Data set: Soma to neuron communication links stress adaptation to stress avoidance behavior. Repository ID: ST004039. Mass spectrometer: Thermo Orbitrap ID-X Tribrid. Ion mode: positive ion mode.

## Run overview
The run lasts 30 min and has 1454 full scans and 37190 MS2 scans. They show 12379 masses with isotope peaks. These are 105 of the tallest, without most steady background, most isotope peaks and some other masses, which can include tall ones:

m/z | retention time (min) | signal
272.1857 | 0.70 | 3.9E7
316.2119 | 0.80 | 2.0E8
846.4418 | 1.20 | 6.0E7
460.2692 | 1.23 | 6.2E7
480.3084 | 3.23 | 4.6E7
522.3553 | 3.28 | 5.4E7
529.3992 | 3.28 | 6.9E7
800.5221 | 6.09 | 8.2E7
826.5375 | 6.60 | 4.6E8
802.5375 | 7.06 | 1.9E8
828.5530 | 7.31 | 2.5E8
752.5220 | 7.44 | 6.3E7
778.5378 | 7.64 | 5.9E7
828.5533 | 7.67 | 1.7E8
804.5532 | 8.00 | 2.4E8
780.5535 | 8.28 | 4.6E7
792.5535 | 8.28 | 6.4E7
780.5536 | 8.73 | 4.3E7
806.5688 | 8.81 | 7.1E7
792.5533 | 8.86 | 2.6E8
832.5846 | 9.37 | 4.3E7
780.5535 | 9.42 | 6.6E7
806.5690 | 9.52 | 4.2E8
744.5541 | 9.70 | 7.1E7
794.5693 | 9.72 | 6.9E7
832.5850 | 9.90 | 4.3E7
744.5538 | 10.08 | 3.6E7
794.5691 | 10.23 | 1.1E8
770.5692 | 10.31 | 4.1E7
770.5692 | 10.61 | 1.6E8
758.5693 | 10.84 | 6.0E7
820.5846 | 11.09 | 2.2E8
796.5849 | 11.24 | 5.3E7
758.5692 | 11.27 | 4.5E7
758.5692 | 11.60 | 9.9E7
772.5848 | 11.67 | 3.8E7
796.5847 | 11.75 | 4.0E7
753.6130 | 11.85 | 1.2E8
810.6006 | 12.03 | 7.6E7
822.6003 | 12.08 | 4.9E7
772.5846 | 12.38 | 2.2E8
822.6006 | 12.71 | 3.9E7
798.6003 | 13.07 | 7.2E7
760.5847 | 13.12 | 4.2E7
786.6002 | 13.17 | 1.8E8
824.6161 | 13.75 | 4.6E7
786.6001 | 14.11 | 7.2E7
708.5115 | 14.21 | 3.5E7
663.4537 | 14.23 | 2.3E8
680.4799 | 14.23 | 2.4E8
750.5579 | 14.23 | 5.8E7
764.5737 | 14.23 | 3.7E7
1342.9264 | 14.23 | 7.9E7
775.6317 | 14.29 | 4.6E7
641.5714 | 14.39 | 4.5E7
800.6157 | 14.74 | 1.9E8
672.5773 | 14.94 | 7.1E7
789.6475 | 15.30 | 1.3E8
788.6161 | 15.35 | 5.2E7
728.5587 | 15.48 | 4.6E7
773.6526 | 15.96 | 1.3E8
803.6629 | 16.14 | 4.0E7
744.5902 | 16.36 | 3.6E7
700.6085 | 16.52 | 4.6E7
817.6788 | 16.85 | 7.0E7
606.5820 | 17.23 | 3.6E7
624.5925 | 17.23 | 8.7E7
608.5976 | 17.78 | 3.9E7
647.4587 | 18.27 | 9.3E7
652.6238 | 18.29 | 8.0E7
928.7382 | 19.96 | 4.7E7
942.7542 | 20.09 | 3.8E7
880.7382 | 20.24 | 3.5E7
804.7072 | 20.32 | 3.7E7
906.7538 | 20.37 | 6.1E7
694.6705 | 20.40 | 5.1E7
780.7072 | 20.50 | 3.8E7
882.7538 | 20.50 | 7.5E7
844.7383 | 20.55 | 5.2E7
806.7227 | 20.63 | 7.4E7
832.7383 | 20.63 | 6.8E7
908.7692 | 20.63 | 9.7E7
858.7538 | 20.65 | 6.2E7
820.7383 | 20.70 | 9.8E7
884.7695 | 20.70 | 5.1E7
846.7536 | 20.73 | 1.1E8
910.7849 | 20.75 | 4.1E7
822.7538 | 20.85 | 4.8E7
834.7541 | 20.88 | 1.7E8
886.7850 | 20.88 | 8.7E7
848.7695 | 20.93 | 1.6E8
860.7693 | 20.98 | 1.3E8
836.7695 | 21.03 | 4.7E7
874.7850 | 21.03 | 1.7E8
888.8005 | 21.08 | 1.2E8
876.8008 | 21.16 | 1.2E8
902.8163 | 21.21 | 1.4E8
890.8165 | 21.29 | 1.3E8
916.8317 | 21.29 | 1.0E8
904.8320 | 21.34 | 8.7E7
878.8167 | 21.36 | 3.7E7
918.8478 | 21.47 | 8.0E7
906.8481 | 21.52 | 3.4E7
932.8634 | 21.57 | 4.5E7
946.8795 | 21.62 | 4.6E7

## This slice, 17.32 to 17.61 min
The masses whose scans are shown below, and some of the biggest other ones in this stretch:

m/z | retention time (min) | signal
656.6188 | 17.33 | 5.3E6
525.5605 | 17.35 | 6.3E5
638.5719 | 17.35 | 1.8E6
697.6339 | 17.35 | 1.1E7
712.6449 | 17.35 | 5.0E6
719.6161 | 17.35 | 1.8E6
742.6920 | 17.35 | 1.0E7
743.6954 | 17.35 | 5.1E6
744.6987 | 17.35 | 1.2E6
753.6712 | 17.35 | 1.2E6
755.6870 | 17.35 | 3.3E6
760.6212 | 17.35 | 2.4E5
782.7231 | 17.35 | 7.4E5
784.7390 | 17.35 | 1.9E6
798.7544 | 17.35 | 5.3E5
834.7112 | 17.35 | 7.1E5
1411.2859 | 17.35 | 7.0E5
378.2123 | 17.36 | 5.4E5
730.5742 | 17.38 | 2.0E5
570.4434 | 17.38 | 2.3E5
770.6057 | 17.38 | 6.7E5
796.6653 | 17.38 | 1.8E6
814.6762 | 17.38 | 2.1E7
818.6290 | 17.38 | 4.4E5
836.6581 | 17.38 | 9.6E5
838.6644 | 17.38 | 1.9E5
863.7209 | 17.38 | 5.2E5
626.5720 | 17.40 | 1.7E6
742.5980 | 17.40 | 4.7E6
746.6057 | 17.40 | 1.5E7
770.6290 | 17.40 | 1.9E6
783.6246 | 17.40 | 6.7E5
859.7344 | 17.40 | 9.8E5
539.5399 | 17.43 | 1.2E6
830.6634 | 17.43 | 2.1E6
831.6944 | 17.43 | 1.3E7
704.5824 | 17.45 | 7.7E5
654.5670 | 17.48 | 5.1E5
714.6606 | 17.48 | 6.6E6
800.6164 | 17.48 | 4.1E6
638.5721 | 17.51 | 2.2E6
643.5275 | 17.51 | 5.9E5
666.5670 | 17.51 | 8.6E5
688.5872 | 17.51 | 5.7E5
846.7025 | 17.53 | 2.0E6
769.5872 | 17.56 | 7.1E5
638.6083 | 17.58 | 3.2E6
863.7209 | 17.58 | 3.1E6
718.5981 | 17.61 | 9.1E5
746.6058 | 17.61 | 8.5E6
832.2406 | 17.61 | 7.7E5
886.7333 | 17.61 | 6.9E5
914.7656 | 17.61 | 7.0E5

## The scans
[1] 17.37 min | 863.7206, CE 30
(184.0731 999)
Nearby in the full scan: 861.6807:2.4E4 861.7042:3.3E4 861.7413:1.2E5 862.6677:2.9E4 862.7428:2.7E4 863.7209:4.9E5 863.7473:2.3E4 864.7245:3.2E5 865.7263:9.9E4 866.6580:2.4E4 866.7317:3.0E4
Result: Composition C48H100N2O8P+; not identified further.
Peak assignments: 184.0731 = C5H15NO4P+

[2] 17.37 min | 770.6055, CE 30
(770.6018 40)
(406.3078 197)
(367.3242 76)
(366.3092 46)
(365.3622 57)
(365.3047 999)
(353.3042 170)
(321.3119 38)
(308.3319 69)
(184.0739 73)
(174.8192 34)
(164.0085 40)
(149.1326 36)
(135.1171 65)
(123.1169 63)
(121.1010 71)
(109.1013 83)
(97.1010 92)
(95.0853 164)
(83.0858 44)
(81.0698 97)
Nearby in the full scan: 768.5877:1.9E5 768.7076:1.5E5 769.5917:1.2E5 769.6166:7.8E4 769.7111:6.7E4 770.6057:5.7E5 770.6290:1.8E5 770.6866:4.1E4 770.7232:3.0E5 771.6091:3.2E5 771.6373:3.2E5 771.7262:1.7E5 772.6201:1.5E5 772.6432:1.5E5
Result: Ion formula probably C44H85NO7P+.
Peak assignments: 81.0698 = C6H9+ | 83.0858 = C6H11+ | 95.0853 = C7H11+ | 97.1010 = C7H13+ | 109.1013 = C8H13+ | 121.1010 = C9H13+ | 123.1169 = C9H15+ | 135.1171 = C10H15+ | 184.0739 = C5H15NO4P+ | 353.3042 = C22H41O3+ | 365.3047 = C23H41O3+ | 406.3078 = C21H45NO4P+ | 770.6018 = C44H85NO7P+ precursor

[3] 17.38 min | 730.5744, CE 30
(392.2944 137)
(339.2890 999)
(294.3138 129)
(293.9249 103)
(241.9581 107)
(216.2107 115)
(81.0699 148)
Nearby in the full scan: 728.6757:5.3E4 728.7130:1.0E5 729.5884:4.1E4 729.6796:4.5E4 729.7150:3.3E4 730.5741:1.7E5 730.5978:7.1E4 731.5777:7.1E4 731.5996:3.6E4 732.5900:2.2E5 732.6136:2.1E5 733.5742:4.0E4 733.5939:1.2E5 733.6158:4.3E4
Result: Composition C41H81NO7P+; not identified further. Likely class: Glycerophospholipids.
Peak assignments: 81.0699 = C6H9+ | 339.2890 = C21H39O3+ | 392.2944 = C27H38NO+

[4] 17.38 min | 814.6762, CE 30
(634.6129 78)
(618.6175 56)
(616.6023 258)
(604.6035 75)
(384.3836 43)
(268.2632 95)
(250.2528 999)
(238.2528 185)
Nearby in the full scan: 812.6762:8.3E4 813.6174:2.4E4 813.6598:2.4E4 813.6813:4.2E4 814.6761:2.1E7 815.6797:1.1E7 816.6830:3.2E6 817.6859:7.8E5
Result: Lipid HexCer 41:1;O3 (C47H91NO9, [M+H]+); chains and positions are not fixed.
Peak assignments: 238.2528 = C16H32N+ | 250.2528 = C17H32N+ | 268.2632 = C17H34NO+ | 384.3836 = C24H50NO2+ | 604.6035 = C40H78NO2+ | 616.6023 = C41H78NO2+ | 618.6175 = C41H80NO2+ | 634.6129 = C41H80NO3+

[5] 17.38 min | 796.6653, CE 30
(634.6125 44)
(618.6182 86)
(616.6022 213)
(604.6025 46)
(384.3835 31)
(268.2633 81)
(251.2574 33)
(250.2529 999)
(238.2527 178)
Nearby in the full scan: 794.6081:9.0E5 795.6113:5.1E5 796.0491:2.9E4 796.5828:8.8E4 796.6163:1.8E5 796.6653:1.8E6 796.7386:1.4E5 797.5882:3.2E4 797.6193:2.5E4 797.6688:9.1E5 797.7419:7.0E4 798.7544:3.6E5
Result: Appears at about the same time as scan 4, and together they fit one molecule, C47H91NO9, as [M+H]+ there and [M+H-H2O]+ here. So this ion is probably C47H90NO8+.
Peak assignments: 238.2527 = C16H32N+ | 250.2529 = C17H32N+ | 268.2633 = C17H34NO+ | 604.6025 = C40H78NO2+ | 616.6022 = C41H78NO2+ | 618.6182 = C41H80NO2+ | 634.6125 = C41H80NO3+

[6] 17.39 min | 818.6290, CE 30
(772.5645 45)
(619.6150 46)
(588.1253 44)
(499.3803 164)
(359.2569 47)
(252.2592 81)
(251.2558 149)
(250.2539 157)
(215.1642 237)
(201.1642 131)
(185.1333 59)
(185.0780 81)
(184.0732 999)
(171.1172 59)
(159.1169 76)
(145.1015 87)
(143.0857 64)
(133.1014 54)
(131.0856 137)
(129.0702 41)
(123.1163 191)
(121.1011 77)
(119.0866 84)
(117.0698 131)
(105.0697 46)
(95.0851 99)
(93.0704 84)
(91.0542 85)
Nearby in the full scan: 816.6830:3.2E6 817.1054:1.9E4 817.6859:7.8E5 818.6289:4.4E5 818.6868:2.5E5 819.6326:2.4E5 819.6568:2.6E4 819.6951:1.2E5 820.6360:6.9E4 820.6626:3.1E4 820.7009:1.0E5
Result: Fragments with one fitting formula: 159.1169 C12H15+, 143.0857 C11H11+, 133.1014 C10H13+, 131.0856 C10H11+, 123.1163 C9H15+, 121.1011 C9H13+, 117.0698 C9H9+, 95.0851 C7H11+, 91.0542 C7H7+. No confident formula. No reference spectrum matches.

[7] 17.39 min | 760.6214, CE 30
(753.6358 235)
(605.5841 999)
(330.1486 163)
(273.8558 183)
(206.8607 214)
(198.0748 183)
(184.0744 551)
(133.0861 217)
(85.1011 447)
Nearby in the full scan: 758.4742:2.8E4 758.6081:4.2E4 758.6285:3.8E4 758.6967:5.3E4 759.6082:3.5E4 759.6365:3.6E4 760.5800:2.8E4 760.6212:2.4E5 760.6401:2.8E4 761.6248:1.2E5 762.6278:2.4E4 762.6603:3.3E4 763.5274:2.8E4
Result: ether phosphatidylcholine; PC O-35:1; C43H86NO7P; [M+H]+. Sum composition; the individual chains are not resolved.
Peak assignments: 85.1011 = C6H13+ | 198.0748 = C9H12NO4+ | 605.5841 = C40H77O3+

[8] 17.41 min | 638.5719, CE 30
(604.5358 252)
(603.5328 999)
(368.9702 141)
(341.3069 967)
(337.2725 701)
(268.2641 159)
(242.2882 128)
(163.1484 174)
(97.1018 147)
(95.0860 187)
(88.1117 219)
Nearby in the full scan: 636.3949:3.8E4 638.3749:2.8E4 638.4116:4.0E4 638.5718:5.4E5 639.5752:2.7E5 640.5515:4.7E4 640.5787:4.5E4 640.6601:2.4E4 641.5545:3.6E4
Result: Composition C39H76NO5+; not identified further. Likely class: Glycerolipids.
Peak assignments: 95.0860 = C7H11+ | 97.1018 = C7H13+ | 163.1484 = C12H19+ | 337.2725 = C21H37O3+ | 341.3069 = C24H39N+• | 603.5328 = C39H71O4+ loss of H2O + NH3

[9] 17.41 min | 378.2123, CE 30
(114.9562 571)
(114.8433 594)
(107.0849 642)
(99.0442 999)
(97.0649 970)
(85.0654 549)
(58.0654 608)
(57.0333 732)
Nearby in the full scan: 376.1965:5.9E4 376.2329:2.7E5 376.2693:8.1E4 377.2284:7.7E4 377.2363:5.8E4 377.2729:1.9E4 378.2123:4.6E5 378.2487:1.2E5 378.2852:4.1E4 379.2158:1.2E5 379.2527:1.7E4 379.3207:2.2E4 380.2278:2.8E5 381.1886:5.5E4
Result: Ion formula probably C17H32NO8+. This scan alone may not settle the call.
Peak assignments: 57.0333 = C3H5O+ | 58.0654 = C3H8N+ | 85.0654 = C5H9O+ | 97.0649 = C6H9O+ | 99.0442 = C5H7O2+ | 107.0849 = C8H11+

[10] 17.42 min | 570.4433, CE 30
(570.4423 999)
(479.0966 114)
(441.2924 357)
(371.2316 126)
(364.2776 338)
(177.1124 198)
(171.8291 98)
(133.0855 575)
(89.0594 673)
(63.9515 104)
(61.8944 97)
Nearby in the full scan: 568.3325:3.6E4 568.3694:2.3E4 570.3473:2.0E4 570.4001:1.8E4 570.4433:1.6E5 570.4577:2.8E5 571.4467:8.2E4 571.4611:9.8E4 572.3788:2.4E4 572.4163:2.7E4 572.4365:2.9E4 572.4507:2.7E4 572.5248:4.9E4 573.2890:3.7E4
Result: Fragments with one fitting formula: 133.0855 C6H13O3+, 89.0594 C4H9O2+. Often a marker: 133.0855 (polyethylene glycol unit), 89.0594 (polyethylene glycol unit); isomers are possible. No confident formula. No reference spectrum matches. The spectrum may be mixed.

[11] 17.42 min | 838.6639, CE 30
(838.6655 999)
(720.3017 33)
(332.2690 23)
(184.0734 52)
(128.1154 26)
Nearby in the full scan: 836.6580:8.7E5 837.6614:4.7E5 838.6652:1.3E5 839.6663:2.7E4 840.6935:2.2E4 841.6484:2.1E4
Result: Ion formula probably C47H94NNaO7P+. This ion alone may not settle the call.

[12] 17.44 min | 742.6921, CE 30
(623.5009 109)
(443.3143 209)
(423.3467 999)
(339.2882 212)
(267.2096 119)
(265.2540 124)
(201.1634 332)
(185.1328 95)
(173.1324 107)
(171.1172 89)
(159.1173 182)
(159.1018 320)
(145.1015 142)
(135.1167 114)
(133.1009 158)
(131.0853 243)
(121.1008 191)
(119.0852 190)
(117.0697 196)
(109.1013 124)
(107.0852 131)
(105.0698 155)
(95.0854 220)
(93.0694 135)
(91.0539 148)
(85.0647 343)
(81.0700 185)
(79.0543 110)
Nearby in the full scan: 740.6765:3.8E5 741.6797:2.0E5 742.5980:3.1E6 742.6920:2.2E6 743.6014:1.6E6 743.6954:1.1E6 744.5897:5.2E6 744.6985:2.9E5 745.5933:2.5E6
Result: Candidate ion formulas, none certain: C45H92NO6+, score 0.80. Top candidate: [M+NH4]+ of C45H88O6. If C45H92NO6+: peaks explained: 339.2882 C21H39O3+, 267.2096 C20H27+, 201.1634 C15H21+, 185.1328 C14H17+, 173.1324 C13H17+, 171.1172 C13H15+, 159.1173 C12H15+, 159.1018 C8H15O3+, 145.1015 C11H13+, 135.1167 C10H15+, 133.1009 C10H13+, 131.0853 C10H11+, 121.1008 C9H13+, 119.0852 C9H11+, 117.0697 C9H9+, 109.1013 C8H13+, 107.0852 C8H11+, 105.0698 C8H9+, 95.0854 C7H11+, 93.0694 C7H9+, 91.0539 C7H7+, 85.0647 C5H9O+, 81.0700 C6H9+, 79.0543 C6H7+. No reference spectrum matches. The spectrum may be mixed.

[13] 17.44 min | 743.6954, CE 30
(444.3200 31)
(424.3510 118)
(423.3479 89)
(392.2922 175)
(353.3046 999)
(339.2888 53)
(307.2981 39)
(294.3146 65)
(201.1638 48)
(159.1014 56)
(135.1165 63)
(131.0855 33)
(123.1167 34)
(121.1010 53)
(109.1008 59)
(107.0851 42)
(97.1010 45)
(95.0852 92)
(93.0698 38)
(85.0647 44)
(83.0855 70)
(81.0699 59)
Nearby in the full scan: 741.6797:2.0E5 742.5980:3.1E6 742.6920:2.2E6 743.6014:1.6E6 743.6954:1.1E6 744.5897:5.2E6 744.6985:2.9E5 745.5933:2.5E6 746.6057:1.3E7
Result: Fragments with one fitting formula: 159.1014 C8H15O3+, 135.1165 C10H15+, 121.1010 C9H13+, 109.1008 C8H13+, 95.0852 C7H11+, 83.0855 C6H11+, 81.0699 C6H9+. No confident formula. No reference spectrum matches. The spectrum may be mixed.

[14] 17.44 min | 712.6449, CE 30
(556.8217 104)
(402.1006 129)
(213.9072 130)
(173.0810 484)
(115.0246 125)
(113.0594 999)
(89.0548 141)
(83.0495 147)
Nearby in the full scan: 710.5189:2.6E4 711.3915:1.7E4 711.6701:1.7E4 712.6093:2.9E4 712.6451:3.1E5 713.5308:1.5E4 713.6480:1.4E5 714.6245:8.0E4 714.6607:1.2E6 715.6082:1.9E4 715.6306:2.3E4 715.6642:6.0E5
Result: Ion formula probably C43H86NO6+.
Peak assignments: 83.0495 = C5H7O+ | 113.0594 = C6H9O2+ | 173.0810 = C8H13O4+

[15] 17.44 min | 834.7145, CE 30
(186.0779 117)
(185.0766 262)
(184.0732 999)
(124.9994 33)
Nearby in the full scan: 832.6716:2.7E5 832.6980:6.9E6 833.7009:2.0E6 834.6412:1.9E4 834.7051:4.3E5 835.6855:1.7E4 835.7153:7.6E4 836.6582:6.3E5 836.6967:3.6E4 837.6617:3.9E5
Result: Likely the lipid SM 42:0;O3 (C47H97N2O7P, [M+H]+). The selected precursor is its M+1 isotope peak.

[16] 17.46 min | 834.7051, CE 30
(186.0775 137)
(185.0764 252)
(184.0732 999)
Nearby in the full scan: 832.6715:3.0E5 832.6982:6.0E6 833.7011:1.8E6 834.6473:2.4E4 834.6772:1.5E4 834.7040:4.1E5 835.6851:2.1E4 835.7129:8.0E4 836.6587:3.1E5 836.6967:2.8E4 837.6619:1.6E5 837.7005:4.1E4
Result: Ion formula probably C46H97N3O7P+. This ion alone may not settle the call.
Peak assignments: 184.0732 = C5H15NO4P+

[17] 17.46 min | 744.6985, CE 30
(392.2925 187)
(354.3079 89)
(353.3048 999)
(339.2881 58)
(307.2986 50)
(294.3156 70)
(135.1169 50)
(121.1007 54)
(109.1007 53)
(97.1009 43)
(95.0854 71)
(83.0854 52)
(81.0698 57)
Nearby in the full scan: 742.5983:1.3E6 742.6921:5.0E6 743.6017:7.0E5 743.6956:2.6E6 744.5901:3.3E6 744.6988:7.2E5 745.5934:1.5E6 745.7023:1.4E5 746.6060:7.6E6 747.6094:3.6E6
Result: Fragments with one fitting formula: 121.1007 C9H13+, 109.1007 C8H13+, 95.0854 C7H11+, 83.0854 C6H11+, 81.0698 C6H9+. Candidate ion formulas, none certain: C45H95NO4P+, score 0.15. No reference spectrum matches. The spectrum may be mixed.

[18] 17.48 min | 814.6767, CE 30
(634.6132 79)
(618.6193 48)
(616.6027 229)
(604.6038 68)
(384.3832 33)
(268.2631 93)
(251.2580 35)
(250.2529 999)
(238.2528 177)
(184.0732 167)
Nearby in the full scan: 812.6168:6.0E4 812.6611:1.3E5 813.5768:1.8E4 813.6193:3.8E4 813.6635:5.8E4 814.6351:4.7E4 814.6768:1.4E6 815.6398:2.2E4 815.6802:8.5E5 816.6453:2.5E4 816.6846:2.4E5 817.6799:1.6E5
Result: Lipid HexCer 41:1;O3 (C47H91NO9, [M+H]+); chains and positions are not fixed.
Peak assignments: 238.2528 = C16H32N+ | 250.2529 = C17H32N+ | 268.2631 = C17H34NO+ | 616.6027 = C41H78NO2+ | 634.6132 = C41H80NO3+

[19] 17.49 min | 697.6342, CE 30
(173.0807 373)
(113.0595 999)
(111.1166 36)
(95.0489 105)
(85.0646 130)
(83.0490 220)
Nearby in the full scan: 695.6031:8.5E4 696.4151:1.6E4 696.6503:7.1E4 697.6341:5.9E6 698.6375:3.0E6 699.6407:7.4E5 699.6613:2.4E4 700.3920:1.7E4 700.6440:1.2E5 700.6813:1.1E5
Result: C43H85O6+ fits the precursor's mass; [M+H]+ of C43H84O6. Structure not assigned.
Peak assignments: 83.0490 = C5H7O+ | 85.0646 = C5H9O+ | 95.0489 = C6H7O+ | 113.0595 = C6H9O2+ | 173.0807 = C8H13O4+

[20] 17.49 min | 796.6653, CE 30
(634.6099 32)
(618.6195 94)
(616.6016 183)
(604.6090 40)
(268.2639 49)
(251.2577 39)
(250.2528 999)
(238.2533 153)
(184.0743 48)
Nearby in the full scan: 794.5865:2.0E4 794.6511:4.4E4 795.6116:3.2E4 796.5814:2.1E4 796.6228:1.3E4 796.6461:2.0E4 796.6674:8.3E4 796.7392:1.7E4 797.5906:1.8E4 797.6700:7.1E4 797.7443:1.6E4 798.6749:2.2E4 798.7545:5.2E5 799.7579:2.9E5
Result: Elutes with scan 4, and the two masses fit one molecule, C47H91NO9, as [M+H]+ there and [M+H-H2O]+ here. So this ion is probably C47H90NO8+.
Peak assignments: 238.2533 = C16H32N+ | 250.2528 = C17H32N+ | 268.2639 = C17H34NO+ | 616.6016 = C41H78NO2+

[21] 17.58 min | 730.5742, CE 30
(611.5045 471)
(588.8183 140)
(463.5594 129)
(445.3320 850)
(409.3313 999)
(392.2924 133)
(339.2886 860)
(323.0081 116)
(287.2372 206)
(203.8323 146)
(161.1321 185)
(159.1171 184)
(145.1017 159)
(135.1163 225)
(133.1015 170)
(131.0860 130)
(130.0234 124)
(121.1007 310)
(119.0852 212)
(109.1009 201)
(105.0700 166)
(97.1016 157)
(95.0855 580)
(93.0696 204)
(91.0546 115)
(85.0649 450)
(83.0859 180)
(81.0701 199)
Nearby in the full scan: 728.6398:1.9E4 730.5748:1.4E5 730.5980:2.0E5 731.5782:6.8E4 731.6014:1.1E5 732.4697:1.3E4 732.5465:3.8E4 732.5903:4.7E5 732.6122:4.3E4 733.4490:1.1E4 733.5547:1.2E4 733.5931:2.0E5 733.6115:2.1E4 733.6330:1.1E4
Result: Composition C41H81NO7P+; not identified further.
Peak assignments: 81.0701 = C6H9+ | 83.0859 = C6H11+ | 85.0649 = C5H9O+ | 91.0546 = C7H7+ | 93.0696 = C7H9+ | 95.0855 = C7H11+ | 97.1016 = C7H13+ | 105.0700 = C8H9+ | 109.1009 = C8H13+ | 119.0852 = C9H11+ | 121.1007 = C9H13+ | 131.0860 = C10H11+ | 133.1015 = C10H13+ | 135.1163 = C10H15+ | 145.1017 = C11H13+ | 159.1171 = C12H15+ | 161.1321 = C12H17+ | 287.2372 = C20H31O+ | 339.2886 = C21H39O3+ | 392.2924 = C20H43NO4P+ | 409.3313 = C25H45O4+

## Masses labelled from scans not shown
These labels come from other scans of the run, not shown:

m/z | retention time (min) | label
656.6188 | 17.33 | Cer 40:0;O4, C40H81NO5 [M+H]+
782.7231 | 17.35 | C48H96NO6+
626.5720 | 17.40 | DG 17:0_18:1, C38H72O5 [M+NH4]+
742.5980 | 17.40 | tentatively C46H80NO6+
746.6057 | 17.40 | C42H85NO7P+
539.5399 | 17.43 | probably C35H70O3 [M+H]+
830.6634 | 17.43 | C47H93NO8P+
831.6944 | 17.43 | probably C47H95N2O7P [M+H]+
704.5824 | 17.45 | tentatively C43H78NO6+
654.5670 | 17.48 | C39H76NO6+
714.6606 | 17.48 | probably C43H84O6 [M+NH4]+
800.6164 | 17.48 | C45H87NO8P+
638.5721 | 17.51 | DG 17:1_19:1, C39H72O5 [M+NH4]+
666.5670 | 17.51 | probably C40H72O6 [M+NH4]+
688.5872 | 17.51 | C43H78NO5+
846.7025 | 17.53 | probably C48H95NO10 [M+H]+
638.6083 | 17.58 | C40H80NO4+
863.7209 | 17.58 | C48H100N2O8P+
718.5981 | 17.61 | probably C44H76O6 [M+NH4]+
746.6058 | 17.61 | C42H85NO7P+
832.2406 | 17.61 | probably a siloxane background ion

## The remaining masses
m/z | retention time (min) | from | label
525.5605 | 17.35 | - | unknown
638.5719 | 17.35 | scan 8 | C39H76NO5+
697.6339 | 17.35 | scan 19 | probably C43H84O6 [M+H]+
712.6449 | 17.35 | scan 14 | tentatively C43H86NO6+
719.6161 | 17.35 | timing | probably [M+Na]+ of the molecule that gives 697.6339 (C43H84O6)
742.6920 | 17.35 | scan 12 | unknown
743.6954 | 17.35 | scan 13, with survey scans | probably an isotope peak of 742.6920
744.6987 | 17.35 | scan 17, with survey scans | probably an isotope peak of 742.6920
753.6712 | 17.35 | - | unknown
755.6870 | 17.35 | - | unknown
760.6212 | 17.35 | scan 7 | PC O-35:1, C43H86NO7P [M+H]+
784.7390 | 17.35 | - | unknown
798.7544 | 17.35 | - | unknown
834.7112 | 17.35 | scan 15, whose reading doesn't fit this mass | unknown
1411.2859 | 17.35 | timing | probably [2M+NH4]+ of the molecule that gives 697.6339 (C43H84O6)
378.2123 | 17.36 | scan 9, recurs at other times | tentatively C17H32NO8+ (perhaps background, or a peak's tail)
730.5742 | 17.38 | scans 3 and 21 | C41H81NO7P+
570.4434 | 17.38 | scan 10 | unknown
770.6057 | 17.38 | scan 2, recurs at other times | tentatively C44H85NO7P+ (perhaps background, or a peak's tail)
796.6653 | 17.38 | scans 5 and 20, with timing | probably [M+H-H2O]+ of the molecule that gives 814.6762 (HexCer 41:1;O3)
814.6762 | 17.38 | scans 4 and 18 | HexCer 41:1;O3, C47H91NO9 [M+H]+
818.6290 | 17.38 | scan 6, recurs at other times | unknown (perhaps background, or a peak's tail)
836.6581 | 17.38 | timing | probably [M+Na]+ of the molecule that gives 814.6762 (HexCer 41:1;O3)
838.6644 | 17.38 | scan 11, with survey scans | probably an isotope peak of 836.6581, and not the ion that its scan alone suggests
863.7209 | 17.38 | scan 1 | C48H100N2O8P+
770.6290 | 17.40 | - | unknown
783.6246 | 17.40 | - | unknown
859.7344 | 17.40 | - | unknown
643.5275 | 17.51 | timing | probably [M+Na]+ of the molecule that gives 638.5721 (DG 17:1_19:1)
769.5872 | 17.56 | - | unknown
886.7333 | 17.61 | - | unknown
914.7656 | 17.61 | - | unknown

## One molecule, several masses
- At 17.35 min, 3 masses probably come from one molecule, C43H84O6: 697.6339 [M+H]+, 719.6161 [M+Na]+ and 1411.2859 [2M+NH4]+.
- At 17.38 min, 3 masses probably come from one molecule, HexCer 41:1;O3 (C47H91NO9): 814.6762 [M+H]+, 836.6581 [M+Na]+ and 796.6653 [M+H-H2O]+.
- At 17.51 min, 2 masses probably come from one molecule, DG 17:1_19:1 (C39H72O5): 638.5721 [M+NH4]+ and 643.5275 [M+Na]+.